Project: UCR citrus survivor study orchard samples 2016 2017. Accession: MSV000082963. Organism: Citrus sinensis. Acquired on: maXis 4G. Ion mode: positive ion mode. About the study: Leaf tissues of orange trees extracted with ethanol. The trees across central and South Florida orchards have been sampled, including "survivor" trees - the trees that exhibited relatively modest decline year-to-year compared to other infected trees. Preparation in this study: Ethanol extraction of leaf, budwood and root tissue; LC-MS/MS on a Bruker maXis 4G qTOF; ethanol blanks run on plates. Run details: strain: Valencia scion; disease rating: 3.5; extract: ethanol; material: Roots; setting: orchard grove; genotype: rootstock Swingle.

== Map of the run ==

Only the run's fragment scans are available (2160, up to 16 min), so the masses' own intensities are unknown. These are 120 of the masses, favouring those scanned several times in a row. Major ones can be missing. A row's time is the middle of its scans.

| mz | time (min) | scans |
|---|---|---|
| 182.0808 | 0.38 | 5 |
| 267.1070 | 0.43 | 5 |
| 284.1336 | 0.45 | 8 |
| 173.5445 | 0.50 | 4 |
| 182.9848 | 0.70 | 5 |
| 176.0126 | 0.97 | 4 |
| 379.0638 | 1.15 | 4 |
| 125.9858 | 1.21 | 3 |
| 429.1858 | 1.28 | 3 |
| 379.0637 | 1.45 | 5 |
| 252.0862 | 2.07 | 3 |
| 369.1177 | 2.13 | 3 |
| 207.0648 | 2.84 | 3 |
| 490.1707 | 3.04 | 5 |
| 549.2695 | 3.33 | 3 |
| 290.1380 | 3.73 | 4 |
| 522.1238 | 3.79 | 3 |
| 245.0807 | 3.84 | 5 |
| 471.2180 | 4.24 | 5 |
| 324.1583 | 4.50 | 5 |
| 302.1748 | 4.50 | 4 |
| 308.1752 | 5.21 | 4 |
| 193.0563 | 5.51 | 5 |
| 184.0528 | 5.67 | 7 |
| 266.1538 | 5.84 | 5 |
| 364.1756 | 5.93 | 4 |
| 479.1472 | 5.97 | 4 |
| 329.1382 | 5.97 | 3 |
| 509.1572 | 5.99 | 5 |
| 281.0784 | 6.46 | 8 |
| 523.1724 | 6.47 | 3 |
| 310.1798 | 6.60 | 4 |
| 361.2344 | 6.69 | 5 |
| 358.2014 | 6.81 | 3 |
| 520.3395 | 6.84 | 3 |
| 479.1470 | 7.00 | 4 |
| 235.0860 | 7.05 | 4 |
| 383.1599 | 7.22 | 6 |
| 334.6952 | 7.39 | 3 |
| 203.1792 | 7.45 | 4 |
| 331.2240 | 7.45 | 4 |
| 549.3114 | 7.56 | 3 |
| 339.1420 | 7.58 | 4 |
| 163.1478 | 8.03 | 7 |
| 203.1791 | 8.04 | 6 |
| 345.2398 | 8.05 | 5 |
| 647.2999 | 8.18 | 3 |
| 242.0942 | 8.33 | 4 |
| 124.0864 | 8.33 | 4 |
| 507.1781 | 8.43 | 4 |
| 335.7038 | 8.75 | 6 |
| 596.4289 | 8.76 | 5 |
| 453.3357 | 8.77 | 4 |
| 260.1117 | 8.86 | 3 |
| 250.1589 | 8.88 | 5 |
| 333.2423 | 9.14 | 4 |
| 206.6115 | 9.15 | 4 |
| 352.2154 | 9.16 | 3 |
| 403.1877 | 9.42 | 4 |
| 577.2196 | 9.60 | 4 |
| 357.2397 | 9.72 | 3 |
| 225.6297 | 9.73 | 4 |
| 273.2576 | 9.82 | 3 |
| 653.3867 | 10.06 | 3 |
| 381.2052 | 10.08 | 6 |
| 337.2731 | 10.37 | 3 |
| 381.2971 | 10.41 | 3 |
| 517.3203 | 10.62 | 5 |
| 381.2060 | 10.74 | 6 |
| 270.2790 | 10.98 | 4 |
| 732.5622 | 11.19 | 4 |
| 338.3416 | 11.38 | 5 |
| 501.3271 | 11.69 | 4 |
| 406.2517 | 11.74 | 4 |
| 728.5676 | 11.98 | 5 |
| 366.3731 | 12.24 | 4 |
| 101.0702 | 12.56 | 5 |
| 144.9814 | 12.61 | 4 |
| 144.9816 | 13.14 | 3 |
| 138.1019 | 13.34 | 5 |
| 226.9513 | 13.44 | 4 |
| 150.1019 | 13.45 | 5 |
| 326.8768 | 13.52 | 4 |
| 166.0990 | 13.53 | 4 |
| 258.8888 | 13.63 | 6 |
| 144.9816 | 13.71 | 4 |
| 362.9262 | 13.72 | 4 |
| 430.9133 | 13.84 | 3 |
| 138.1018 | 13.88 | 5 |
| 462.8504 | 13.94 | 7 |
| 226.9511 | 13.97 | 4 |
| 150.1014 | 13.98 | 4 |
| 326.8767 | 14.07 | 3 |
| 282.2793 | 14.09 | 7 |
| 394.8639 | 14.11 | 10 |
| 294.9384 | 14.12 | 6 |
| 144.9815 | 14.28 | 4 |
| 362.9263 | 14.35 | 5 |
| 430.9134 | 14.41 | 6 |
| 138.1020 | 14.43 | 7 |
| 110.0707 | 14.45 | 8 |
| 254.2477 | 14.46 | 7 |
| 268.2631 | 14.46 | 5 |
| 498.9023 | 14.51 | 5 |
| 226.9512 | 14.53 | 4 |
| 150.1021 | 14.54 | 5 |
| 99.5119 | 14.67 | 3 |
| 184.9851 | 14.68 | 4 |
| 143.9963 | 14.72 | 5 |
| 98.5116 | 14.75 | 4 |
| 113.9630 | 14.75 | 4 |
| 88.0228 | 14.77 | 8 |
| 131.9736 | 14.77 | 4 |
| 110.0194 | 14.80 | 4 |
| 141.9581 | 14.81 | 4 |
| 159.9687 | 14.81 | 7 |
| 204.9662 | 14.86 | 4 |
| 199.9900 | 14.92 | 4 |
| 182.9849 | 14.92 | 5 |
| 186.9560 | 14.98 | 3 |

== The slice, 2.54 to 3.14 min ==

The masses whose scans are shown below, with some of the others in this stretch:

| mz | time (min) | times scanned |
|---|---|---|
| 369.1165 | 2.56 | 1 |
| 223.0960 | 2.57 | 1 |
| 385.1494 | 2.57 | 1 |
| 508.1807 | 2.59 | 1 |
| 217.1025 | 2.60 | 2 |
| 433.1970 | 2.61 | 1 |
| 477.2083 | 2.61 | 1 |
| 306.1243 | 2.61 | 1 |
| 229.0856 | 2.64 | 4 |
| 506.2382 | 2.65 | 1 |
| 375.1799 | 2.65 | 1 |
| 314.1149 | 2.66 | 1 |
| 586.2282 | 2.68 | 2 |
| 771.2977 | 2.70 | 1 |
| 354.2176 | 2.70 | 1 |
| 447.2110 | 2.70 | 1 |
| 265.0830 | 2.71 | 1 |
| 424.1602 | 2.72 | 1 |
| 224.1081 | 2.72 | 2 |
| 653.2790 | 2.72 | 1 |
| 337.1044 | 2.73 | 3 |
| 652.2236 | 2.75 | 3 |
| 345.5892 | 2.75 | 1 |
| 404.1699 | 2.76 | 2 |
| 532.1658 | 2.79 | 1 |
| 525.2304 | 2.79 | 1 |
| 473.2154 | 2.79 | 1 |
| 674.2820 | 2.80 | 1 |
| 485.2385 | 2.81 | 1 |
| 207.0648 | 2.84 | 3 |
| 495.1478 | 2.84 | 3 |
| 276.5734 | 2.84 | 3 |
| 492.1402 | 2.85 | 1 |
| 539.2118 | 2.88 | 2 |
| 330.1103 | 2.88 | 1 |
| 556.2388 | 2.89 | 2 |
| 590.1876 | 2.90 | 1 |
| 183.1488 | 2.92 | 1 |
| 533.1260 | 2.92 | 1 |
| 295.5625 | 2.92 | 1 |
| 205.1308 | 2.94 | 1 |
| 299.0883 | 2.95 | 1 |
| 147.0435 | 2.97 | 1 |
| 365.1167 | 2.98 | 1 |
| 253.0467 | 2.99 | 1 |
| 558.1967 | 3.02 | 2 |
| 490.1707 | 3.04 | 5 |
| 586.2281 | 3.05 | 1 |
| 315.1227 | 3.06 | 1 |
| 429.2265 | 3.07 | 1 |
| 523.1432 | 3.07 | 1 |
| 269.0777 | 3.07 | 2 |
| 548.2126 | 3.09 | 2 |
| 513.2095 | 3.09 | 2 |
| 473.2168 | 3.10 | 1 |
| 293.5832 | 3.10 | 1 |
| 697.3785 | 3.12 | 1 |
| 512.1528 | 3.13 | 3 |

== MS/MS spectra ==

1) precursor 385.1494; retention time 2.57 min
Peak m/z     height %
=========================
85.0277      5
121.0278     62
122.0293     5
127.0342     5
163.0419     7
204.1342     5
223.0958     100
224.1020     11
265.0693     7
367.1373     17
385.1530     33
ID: Ion formula C18H25O9+; adduct and structure open.
Peaks:
85.0277: C4H5O2+
121.0278: C7H5O2+
223.0958: C12H15O4+ (C6H10O5 lost)
265.0693: C13H13O6+ (C5H12O3 lost)
367.1373: C18H23O8+ (H2O lost)
385.1530: C18H25O9+ (precursor)

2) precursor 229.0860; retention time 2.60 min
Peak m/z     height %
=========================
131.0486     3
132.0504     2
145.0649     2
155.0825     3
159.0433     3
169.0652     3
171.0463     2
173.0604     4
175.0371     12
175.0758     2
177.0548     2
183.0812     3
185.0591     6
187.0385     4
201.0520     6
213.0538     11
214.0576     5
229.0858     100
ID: Ion formula C14H13O3+; adduct and structure open.
Peaks:
131.0486: C9H7O+ (C5H6O2 lost)
145.0649: C10H9O+ (C4H4O2 lost)
159.0433: C10H7O2+ (C4H6O lost)
169.0652: C12H9O+ (C2H4O2 lost)
173.0604: C11H9O2+ (C3H4O lost)
175.0758: C11H11O2+ (C3H2O lost)
177.0548: C10H9O3+ (C4H4 lost)
183.0812: C13H11O+ (CH2O2 lost)
185.0591: C12H9O2+ (C2H4O lost)
187.0385: C11H7O3+ (C3H6 lost)
213.0538: C13H9O3+ (CH4 lost)
229.0858: C14H13O3+ (precursor)

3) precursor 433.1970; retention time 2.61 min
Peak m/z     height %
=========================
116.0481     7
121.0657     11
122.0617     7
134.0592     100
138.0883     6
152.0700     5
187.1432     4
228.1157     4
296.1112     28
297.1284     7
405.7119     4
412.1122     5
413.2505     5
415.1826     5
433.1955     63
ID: Likely formula C22H28N2O7 ([M+H]+, ion C22H29N2O7+).
Peaks:
116.0481: C8H6N+
121.0657: C8H9O+
134.0592: C8H8NO+
152.0700: C8H10NO2+
187.1432: C9H19N2O2+
296.1112: C14H18NO6+ (C8H11NO lost)
415.1826: C22H27N2O6+ (H2O lost)
433.1955: C22H29N2O7+ (precursor)
Structure candidates for C22H28N2O7 [M+H]+, most likely first:
CNc1ccccc1C(=O)OCC1OC(Oc2ccc(CCN)cc2)C(O)C(O)C1O (in silico): 0.19
other: 0.81

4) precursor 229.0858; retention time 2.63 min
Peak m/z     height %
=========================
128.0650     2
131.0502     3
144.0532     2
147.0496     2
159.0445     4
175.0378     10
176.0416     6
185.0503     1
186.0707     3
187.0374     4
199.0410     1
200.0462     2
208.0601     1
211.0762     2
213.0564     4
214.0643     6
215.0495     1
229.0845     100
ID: Ion formula C14H13O3+; adduct and structure open.

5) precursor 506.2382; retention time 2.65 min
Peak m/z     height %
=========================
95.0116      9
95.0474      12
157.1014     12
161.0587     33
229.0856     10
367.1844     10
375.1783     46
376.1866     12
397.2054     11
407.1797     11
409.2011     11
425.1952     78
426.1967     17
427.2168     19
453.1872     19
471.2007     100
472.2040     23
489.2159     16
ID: Likely formula C26H32O9 ([M+NH4]+, ion C26H36NO9+).
Peaks:
95.0116: C5H3O2+
157.1014: C12H13+
161.0587: C10H9O2+
229.0856: C14H13O3+
375.1783: C21H27O6+ (C5H9NO3 lost)
409.2011: C25H29O5+
425.1952: C25H29O6+
453.1872: C26H29O7+ (2 H2O + NH3 lost)
471.2007: C26H31O8+ (H2O + NH3 lost)
Structure candidates for C26H32O9 [M+NH4]+, most likely first:
Limonoate A-ring-lactone, CC1(C)OC2CC(=O)OCC23C1CC(=O)C1(C)C3CCC(C)(C(O)c2ccoc2)C12OC2C(=O)O: 0.07
CC1(C)OC(=O)CC(O)C2(C)C1CC(=O)C1(C)C2C(O)CC2(C)C(c3ccoc3)OC(=O)C3OC321: 0.04
other: 0.89

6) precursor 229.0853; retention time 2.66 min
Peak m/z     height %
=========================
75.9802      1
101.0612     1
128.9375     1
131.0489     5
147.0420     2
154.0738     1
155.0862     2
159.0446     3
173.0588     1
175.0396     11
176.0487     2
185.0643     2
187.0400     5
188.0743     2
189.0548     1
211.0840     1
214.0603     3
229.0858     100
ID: Ion formula C14H13O3+; adduct and structure open.
Peaks:
131.0489: C9H7O+ (C5H6O2 lost)
155.0862: C12H11+ (C2H2O3 lost)
159.0446: C10H7O2+ (C4H6O lost)
173.0588: C11H9O2+ (C3H4O lost)
175.0396: C10H7O3+ (C4H6 lost)
187.0400: C11H7O3+ (C3H6 lost)
189.0548: C11H9O3+ (C3H4 lost)
229.0858: C14H13O3+ (precursor)

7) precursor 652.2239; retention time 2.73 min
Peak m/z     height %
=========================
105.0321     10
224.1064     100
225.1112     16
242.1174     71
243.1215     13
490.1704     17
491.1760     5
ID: Tentative composition C30H38NO15+.
Peaks:
105.0321: C7H5O+
224.1064: C15H14NO+
242.1174: C15H16NO2+
490.1704: C24H28NO10+ (C6H10O5 lost)

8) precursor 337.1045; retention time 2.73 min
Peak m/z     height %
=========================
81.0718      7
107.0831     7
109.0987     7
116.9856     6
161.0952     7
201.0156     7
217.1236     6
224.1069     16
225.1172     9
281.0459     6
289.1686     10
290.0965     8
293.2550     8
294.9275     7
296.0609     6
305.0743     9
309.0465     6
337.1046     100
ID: Tentative composition C18H18NaO5+. This spectrum alone may not be enough to confirm it.

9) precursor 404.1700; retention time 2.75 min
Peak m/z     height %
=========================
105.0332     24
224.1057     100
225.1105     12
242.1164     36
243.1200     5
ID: Tentatively O=C(NCC(OC1OC(CO)C(O)C(O)C1O)c1ccccc1)c1ccccc1 or a related isomer (C21H25NO7, [M+H]+).
Peaks:
105.0332: C7H5O+
224.1057: C15H14NO+ (C6H12O6 lost)
242.1164: C15H16NO2+ (C6H10O5 lost)

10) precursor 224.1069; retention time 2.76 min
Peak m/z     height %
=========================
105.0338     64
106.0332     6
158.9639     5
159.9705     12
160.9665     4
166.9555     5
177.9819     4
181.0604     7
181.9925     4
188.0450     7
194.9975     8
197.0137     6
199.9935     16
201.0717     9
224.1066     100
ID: Ion formula C15H14NO+; adduct and structure open. A better scan would help confirm this.
Peaks:
105.0338: C7H5O+ (C8H9N lost)
224.1066: C15H14NO+ (precursor)

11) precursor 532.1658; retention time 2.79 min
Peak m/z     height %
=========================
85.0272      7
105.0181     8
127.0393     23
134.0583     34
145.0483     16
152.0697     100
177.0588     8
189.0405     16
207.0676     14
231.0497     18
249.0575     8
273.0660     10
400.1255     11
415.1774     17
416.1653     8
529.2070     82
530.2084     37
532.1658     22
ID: Tentative composition C22H30NO14+.
Peaks:
85.0272: C4H5O2+
105.0181: C3H5O4+
127.0393: C6H7O3+
145.0483: C6H9O4+
152.0697: C8H10NO2+
189.0405: C7H9O6+
231.0497: C9H11O7+
400.1255: C17H22NO10+ (C5H8O4 lost)
532.1658: C22H30NO14+ (precursor)

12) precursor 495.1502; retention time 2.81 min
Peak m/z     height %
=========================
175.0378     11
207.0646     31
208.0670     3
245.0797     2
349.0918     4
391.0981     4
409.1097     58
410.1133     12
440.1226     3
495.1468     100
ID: Likely COc1cc(C=CC(=O)OCC2OC(OC(C)(C)C(=O)O)C(O)C(O)C2O)cc(OC)c1O or a close isomer (C21H28O12, [M+Na]+).
Peaks:
207.0646: C11H11O4+
391.0981: C17H20NaO9+ (C4H8O3 lost)

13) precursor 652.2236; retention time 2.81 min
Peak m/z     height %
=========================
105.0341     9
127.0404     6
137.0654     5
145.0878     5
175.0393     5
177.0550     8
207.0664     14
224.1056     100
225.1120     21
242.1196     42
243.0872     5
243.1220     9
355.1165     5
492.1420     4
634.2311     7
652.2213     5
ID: No confident match or formula.

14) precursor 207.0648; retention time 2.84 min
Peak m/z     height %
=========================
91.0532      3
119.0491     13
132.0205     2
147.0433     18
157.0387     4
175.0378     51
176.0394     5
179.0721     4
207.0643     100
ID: Ion formula C11H11O4+; adduct and structure open.
Peaks:
91.0532: C7H7+ (C4H4O4 lost)
119.0491: C8H7O+ (C3H4O3 lost)
147.0433: C9H7O2+ (C2H4O2 lost)
175.0378: C10H7O3+ (CH4O lost)
207.0643: C11H11O4+ (precursor)

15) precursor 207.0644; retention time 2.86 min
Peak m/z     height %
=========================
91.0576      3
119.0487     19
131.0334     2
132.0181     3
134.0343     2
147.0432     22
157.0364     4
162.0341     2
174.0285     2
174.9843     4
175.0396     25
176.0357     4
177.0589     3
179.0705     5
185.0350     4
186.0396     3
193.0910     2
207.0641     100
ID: Likely formula C11H10O4 ([M+H]+, ion C11H11O4+). A better scan would help confirm this.
Peaks:
119.0487: C8H7O+ (C3H4O3 lost)
131.0334: C5H7O4+ (C6H4 lost)
147.0432: C9H7O2+ (C2H4O2 lost)
175.0396: C10H7O3+ (CH4O lost)
179.0705: C10H11O3+ (CO lost)
207.0641: C11H11O4+ (precursor)

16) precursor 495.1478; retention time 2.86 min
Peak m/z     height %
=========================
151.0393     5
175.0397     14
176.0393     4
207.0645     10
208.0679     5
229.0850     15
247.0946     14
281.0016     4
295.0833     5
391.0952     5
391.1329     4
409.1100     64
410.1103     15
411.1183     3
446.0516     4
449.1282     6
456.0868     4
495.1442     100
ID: Tentative composition C21H28NaO12+.
Peaks:
151.0393: C8H7O3+
175.0397: C10H7O3+
207.0645: C11H11O4+
295.0833: C14H15O7+
391.1329: C18H24NaO8+ (C3H4O4 lost)
495.1442: C21H28NaO12+ (precursor)
Structure candidates for C21H28O12 [M+Na]+, most likely first:
COc1cc(C=CC(=O)OCC2OC(OC(C)(C)C(=O)O)C(O)C(O)C2O)cc(OC)c1O: 0.11
other: 0.89

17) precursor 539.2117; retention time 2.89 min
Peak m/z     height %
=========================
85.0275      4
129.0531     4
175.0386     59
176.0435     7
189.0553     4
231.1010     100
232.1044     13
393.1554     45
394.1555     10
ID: Likely formula C26H34O12 ([M+H]+, ion C26H35O12+).
Peaks:
85.0275: C4H5O2+
129.0531: C6H9O3+
175.0386: C10H7O3+
189.0553: C11H9O3+
231.1010: C14H15O3+
393.1554: C20H25O8+ (C6H10O4 lost)
Structure candidates for C26H34O12 [M+H]+, most likely first:
CC(C)=CCc1c(OC2OC(COC3OC(C)C(O)C(O)C3O)C(O)C(O)C2O)ccc2ccc(=O)oc12 (in silico): 0.18
other: 0.82

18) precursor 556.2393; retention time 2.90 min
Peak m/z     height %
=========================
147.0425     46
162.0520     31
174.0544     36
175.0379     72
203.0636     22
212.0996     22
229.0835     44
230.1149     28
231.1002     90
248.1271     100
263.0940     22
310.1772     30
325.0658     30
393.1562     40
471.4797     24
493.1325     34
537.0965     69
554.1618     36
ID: Appears at about the same time as scan 17, and together they fit one molecule, C26H34O12, as [M+H]+ there and [M+NH4]+ here. That would make the ion C26H38NO12+.
Peaks:
147.0425: C9H7O2+
174.0544: C10H8NO2+
175.0379: C10H7O3+
229.0835: C14H13O3+
231.1002: C14H15O3+
248.1271: C14H18NO3+

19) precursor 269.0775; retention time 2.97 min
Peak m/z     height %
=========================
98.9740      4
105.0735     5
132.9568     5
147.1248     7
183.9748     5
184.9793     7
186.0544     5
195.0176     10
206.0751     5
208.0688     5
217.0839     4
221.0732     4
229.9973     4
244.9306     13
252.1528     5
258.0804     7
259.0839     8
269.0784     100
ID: Tentative composition C14H14NaO4+. Another ion of the same compound would help confirm this.

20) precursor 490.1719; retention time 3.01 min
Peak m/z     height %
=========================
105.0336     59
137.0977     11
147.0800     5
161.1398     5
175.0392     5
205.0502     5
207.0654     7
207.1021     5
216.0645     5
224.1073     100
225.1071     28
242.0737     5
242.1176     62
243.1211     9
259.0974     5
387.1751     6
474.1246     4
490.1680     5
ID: Likely formula C24H27NO10 ([M+H]+, ion C24H28NO10+).
Peaks:
105.0336: C7H5O+
147.0800: C10H11O+
175.0392: C10H7O3+
205.0502: C11H9O4+
207.0654: C11H11O4+
207.1021: C12H15O3+
216.0645: C12H10NO3+
224.1073: C15H14NO+
242.1176: C15H16NO2+
259.0974: C15H15O4+
490.1680: C24H28NO10+ (precursor)
Structure candidates for C24H27NO10 [M+H]+, most likely first:
O=C(O)CC(=O)OCC1OC(OC(CNC(=O)c2ccccc2)c2ccccc2)C(O)C(O)C1O (in silico): 0.19
other: 0.81

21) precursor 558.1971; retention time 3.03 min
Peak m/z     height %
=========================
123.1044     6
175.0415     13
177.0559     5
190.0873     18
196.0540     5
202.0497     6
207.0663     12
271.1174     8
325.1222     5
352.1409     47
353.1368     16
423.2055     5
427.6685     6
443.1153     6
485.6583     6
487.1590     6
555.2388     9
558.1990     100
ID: Tentative composition C28H32NO11+. A better scan would help confirm this.
Peaks:
177.0559: C10H9O3+
190.0873: C11H12NO2+
202.0497: C11H8NO3+
207.0663: C11H11O4+
271.1174: C13H19O6+
352.1409: C17H22NO7+
353.1368: C21H21O5+
443.1153: C26H19O7+
487.1590: C25H27O10+ (C3H5NO lost)
558.1990: C28H32NO11+ (precursor)

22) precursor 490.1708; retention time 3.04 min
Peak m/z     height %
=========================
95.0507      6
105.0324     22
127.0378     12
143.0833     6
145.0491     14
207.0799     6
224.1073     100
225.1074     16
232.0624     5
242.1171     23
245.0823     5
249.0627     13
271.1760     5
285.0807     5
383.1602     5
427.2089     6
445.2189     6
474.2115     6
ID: Likely formula C24H27NO10 ([M+H]+, ion C24H28NO10+). A better scan would help confirm this.
Peaks:
105.0324: C7H5O+
127.0378: C6H7O3+
145.0491: C6H9O4+
207.0799: C15H11O+
224.1073: C15H14NO+
242.1171: C15H16NO2+
245.0823: C14H13O4+
285.0807: C9H17O10+
Structure candidates for C24H27NO10 [M+H]+, most likely first:
O=C(O)CC(=O)OCC1OC(OC(CNC(=O)c2ccccc2)c2ccccc2)C(O)C(O)C1O (in silico): 0.14
other: 0.86

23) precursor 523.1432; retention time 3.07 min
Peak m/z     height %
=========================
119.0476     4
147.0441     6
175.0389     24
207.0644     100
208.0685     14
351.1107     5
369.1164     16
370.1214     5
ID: Likely formula C24H26O13 ([M+H]+, ion C24H27O13+). Likely class: Organooxygen compounds.
Peaks:
119.0476: C8H7O+
147.0441: C9H7O2+
175.0389: C10H7O3+
207.0644: C11H11O4+
369.1164: C17H21O9+ (C7H6O4 lost)

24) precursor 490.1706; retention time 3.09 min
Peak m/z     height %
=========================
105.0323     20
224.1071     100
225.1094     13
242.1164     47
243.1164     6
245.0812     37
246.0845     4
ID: Tentative composition C24H28NO10+.
Peaks:
105.0323: C7H5O+
224.1071: C15H14NO+
242.1164: C15H16NO2+
243.1164: C19H15+
245.0812: C14H13O4+

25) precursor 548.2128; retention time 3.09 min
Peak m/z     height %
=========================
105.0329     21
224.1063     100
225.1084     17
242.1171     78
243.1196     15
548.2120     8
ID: Tentative composition C27H34NO11+. A better scan would help confirm this.
Peaks:
105.0329: C7H5O+
224.1063: C15H14NO+
242.1171: C15H16NO2+
548.2120: C27H34NO11+ (precursor)
Structure candidates for C27H33NO11 [M+H]+, most likely first:
C=Cc1ccc(C=Nc2ccc(OC3OC(CO)C(OC4OC(CO)C(O)C(O)C4O)C(O)C3O)cc2)cc1: 0.12
other: 0.88

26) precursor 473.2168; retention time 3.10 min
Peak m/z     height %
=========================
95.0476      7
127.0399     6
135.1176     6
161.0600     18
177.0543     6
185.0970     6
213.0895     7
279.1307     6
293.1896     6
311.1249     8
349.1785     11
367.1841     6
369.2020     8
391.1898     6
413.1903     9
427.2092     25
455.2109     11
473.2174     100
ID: Tentative composition C26H33O8+.
Peaks:
95.0476: C6H7O+
127.0399: C6H7O3+
135.1176: C10H15+
161.0600: C10H9O2+
177.0543: C10H9O3+
185.0970: C13H13O+
213.0895: C14H13O2+
293.1896: C21H25O+ (C5H8O7 lost)
311.1249: C19H19O4+ (C7H14O4 lost)
349.1785: C23H25O3+ (C3H8O5 lost)
391.1898: C25H27O4+
427.2092: C25H31O6+ (CH2O2 lost)
473.2174: C26H33O8+ (precursor)
Structure candidates for C26H32O8 [M+H]+, most likely first:
CC1(C)OC2CC(=O)OCC23C1CC(O)C1(C)C3CCC2(C)C(c3ccoc3)OC(=O)C3OC321: 0.18
Isoobacunoic acid, CC1(C)OC(CC(=O)O)C2(C)C1CC(=O)C1(C)C2CCC2(C)C(c3ccoc3)OC(=O)C3OC321: 0.07
other: 0.75

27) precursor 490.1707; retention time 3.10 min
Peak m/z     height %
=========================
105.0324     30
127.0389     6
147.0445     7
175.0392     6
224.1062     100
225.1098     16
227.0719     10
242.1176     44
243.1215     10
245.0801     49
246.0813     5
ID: Likely formula C24H27NO10 ([M+H]+, ion C24H28NO10+).
Peaks:
105.0324: C7H5O+
127.0389: C6H7O3+
147.0445: C9H7O2+
175.0392: C10H7O3+
224.1062: C15H14NO+
242.1176: C15H16NO2+
245.0801: C14H13O4+
Structure candidates for C24H27NO10 [M+H]+, most likely first:
O=C(O)CC(=O)OCC1OC(OC(CNC(=O)c2ccccc2)c2ccccc2)C(O)C(O)C1O (in silico): 0.22
other: 0.78

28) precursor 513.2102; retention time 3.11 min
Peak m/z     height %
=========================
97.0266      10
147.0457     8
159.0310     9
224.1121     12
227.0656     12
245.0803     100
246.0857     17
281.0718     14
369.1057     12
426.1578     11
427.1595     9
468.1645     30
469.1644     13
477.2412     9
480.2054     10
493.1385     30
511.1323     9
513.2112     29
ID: Tentative composition C26H34NaO9+. A better scan would help confirm this.

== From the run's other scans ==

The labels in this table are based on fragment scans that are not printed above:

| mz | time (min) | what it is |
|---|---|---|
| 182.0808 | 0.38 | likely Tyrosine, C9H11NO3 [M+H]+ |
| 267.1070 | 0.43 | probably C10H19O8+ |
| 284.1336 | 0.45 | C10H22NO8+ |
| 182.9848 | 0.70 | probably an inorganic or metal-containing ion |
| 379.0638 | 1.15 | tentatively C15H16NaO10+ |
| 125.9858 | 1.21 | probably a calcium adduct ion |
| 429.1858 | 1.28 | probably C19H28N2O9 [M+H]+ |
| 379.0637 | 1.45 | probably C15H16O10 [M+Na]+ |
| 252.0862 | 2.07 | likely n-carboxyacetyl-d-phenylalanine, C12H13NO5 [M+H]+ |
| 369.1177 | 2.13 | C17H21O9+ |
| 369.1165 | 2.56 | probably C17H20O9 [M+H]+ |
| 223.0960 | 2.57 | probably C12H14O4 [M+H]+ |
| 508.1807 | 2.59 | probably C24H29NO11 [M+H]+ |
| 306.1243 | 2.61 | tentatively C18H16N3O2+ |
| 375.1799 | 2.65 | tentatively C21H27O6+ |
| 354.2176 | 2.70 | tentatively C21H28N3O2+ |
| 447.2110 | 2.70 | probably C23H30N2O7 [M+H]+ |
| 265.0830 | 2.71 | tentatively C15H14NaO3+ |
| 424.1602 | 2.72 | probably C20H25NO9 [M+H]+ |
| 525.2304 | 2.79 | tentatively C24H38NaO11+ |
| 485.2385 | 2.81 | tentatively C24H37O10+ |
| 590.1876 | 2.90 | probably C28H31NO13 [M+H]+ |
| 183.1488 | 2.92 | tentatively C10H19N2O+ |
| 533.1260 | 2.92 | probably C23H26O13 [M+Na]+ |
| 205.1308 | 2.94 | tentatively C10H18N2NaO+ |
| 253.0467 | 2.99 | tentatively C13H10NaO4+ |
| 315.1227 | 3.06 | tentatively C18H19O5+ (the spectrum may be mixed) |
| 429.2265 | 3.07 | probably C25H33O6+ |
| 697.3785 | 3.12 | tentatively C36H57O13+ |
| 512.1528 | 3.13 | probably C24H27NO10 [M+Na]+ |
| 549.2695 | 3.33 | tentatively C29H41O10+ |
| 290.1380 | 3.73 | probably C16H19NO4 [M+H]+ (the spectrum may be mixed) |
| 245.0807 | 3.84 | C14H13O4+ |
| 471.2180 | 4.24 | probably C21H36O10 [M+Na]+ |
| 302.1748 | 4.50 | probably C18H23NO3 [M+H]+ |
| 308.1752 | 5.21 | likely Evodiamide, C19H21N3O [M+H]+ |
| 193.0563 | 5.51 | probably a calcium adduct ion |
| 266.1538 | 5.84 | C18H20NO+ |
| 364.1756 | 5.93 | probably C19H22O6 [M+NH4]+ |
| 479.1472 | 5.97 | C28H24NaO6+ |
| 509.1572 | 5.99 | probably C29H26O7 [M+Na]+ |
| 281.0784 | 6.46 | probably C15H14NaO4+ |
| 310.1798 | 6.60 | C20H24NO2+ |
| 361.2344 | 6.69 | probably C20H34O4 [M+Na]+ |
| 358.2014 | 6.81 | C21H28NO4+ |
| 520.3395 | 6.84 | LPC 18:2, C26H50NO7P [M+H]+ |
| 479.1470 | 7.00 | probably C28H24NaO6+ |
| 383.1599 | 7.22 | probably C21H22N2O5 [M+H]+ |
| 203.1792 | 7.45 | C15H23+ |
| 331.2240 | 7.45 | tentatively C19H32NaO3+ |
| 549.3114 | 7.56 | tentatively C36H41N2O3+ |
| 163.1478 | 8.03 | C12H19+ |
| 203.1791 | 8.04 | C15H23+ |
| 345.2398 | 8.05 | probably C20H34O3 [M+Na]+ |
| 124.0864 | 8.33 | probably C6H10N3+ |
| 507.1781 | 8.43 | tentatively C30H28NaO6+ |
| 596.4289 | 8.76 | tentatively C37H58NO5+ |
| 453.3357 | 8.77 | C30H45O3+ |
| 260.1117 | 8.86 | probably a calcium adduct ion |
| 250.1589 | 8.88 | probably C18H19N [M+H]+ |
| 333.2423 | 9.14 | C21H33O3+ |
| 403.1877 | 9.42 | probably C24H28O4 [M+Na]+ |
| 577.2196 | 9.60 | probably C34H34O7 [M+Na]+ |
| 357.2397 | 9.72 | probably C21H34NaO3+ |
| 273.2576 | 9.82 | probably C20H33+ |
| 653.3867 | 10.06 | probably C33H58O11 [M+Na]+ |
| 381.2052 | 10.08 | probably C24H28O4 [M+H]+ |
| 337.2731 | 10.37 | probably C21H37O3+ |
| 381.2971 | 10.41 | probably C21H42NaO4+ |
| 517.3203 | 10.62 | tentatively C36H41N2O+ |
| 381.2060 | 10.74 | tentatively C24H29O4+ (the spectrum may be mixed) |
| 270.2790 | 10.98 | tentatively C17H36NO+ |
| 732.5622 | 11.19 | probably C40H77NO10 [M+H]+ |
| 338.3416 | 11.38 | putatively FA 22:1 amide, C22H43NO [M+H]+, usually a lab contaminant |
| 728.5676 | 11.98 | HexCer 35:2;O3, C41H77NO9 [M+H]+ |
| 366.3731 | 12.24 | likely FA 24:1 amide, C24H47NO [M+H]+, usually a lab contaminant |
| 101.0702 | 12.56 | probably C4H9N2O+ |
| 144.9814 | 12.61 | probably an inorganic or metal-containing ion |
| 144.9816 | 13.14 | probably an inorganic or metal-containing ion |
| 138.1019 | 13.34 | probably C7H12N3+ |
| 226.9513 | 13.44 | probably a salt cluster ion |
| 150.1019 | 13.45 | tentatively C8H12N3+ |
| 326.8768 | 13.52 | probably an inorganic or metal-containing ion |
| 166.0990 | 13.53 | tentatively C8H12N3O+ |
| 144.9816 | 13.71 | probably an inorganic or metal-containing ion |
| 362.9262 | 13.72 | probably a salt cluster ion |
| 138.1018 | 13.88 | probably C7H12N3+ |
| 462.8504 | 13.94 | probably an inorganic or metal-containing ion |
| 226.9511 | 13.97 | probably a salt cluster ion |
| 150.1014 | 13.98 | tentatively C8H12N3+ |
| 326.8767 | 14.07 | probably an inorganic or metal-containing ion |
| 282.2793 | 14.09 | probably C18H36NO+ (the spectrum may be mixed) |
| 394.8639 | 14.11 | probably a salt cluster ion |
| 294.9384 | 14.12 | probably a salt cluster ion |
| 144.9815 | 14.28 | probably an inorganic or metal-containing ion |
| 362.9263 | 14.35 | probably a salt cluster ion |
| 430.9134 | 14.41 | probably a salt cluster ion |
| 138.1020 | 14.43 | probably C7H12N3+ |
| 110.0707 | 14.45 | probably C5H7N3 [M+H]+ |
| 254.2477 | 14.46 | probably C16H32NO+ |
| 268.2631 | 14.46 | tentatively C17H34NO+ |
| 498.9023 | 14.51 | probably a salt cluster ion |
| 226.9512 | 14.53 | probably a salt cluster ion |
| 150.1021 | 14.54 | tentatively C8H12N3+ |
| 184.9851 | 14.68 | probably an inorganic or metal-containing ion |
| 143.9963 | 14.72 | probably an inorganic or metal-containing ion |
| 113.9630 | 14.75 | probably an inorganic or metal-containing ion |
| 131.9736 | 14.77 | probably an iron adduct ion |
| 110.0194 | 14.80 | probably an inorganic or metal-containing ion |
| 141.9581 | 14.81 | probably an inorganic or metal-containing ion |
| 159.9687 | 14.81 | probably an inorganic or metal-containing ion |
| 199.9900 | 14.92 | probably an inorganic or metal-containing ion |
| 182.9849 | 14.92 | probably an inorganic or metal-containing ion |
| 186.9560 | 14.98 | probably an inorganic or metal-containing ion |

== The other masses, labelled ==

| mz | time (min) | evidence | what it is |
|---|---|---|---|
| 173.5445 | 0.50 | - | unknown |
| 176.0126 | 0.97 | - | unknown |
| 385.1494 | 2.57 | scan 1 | C18H25O9+ |
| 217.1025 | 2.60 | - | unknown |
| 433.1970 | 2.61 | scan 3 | probably C22H28N2O7 [M+H]+ |
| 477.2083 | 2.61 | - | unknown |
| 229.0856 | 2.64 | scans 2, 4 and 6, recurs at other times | C14H13O3+ (perhaps background, or a peak's tail) |
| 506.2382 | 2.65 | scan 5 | probably C26H32O9 [M+NH4]+ |
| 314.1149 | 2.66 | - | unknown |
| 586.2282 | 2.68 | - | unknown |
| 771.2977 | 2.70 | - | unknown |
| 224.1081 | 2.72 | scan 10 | probably C15H14NO+ |
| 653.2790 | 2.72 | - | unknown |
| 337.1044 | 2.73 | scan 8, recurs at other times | tentatively C18H18NaO5+ (perhaps background, or a peak's tail) |
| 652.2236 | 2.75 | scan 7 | tentatively C30H38NO15+ |
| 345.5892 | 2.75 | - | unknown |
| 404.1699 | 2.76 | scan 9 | tentatively O=C(NCC(OC1OC(CO)C(O)C(O)C1O)c1ccccc1)c1ccccc1 or an isomer, C21H25NO7 [M+H]+ |
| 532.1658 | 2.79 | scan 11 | tentatively C22H30NO14+ |
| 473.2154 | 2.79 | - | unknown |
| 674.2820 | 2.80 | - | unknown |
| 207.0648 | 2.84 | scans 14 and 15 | probably C11H10O4 [M+H]+ |
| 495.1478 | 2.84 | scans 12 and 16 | likely COc1cc(C=CC(=O)OCC2OC(OC(C)(C)C(=O)O)C(O)C(O)C2O)cc(OC)c1O or an isomer, C21H28O12 [M+Na]+ |
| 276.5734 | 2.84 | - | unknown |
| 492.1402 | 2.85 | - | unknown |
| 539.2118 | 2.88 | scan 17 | probably C26H34O12 [M+H]+ |
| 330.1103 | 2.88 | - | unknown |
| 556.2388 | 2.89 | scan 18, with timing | probably [M+NH4]+ of the molecule that gives 539.2118 (C26H34O12) |
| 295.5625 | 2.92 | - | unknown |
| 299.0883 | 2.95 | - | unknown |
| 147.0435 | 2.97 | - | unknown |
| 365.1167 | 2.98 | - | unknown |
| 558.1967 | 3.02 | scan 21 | tentatively C28H32NO11+ |
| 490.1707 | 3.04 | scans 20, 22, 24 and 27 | probably C24H27NO10 [M+H]+ |
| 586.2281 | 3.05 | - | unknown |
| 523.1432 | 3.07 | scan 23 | probably C24H26O13 [M+H]+ |
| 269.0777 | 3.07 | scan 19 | tentatively C14H14NaO4+ |
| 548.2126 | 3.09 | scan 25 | tentatively C27H34NO11+ |
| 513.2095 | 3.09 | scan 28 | tentatively C26H34NaO9+ |
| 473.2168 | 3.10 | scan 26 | tentatively C26H33O8+ |
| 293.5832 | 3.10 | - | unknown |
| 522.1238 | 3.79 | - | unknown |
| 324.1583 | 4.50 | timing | probably [M+Na]+ of the molecule that gives 302.1748 (C18H23NO3) |
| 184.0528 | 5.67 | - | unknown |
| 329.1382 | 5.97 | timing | probably [M+H-H2O]+ of the molecule that gives 364.1756 (C19H22O6) |
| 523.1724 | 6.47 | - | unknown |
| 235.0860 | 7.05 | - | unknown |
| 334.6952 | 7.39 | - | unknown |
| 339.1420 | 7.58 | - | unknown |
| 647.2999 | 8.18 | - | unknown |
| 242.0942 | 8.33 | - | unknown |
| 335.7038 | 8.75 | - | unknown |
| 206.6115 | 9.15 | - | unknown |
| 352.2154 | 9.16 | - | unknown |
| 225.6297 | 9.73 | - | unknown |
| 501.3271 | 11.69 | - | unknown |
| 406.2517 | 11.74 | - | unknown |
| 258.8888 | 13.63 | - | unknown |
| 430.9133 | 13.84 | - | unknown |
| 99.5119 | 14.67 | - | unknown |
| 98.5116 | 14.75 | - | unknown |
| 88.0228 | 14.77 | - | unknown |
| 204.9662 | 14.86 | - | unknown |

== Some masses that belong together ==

- At 2.88 min, 2 masses probably come from one molecule, C26H34O12: 539.2118 [M+H]+ and 556.2388 [M+NH4]+.
- At 4.50 min, 2 masses probably come from one molecule, C18H23NO3: 302.1748 [M+H]+ and 324.1583 [M+Na]+.
- At 5.93 min, 2 masses probably come from one molecule, C19H22O6: 364.1756 [M+NH4]+ and 329.1382 [M+H-H2O]+.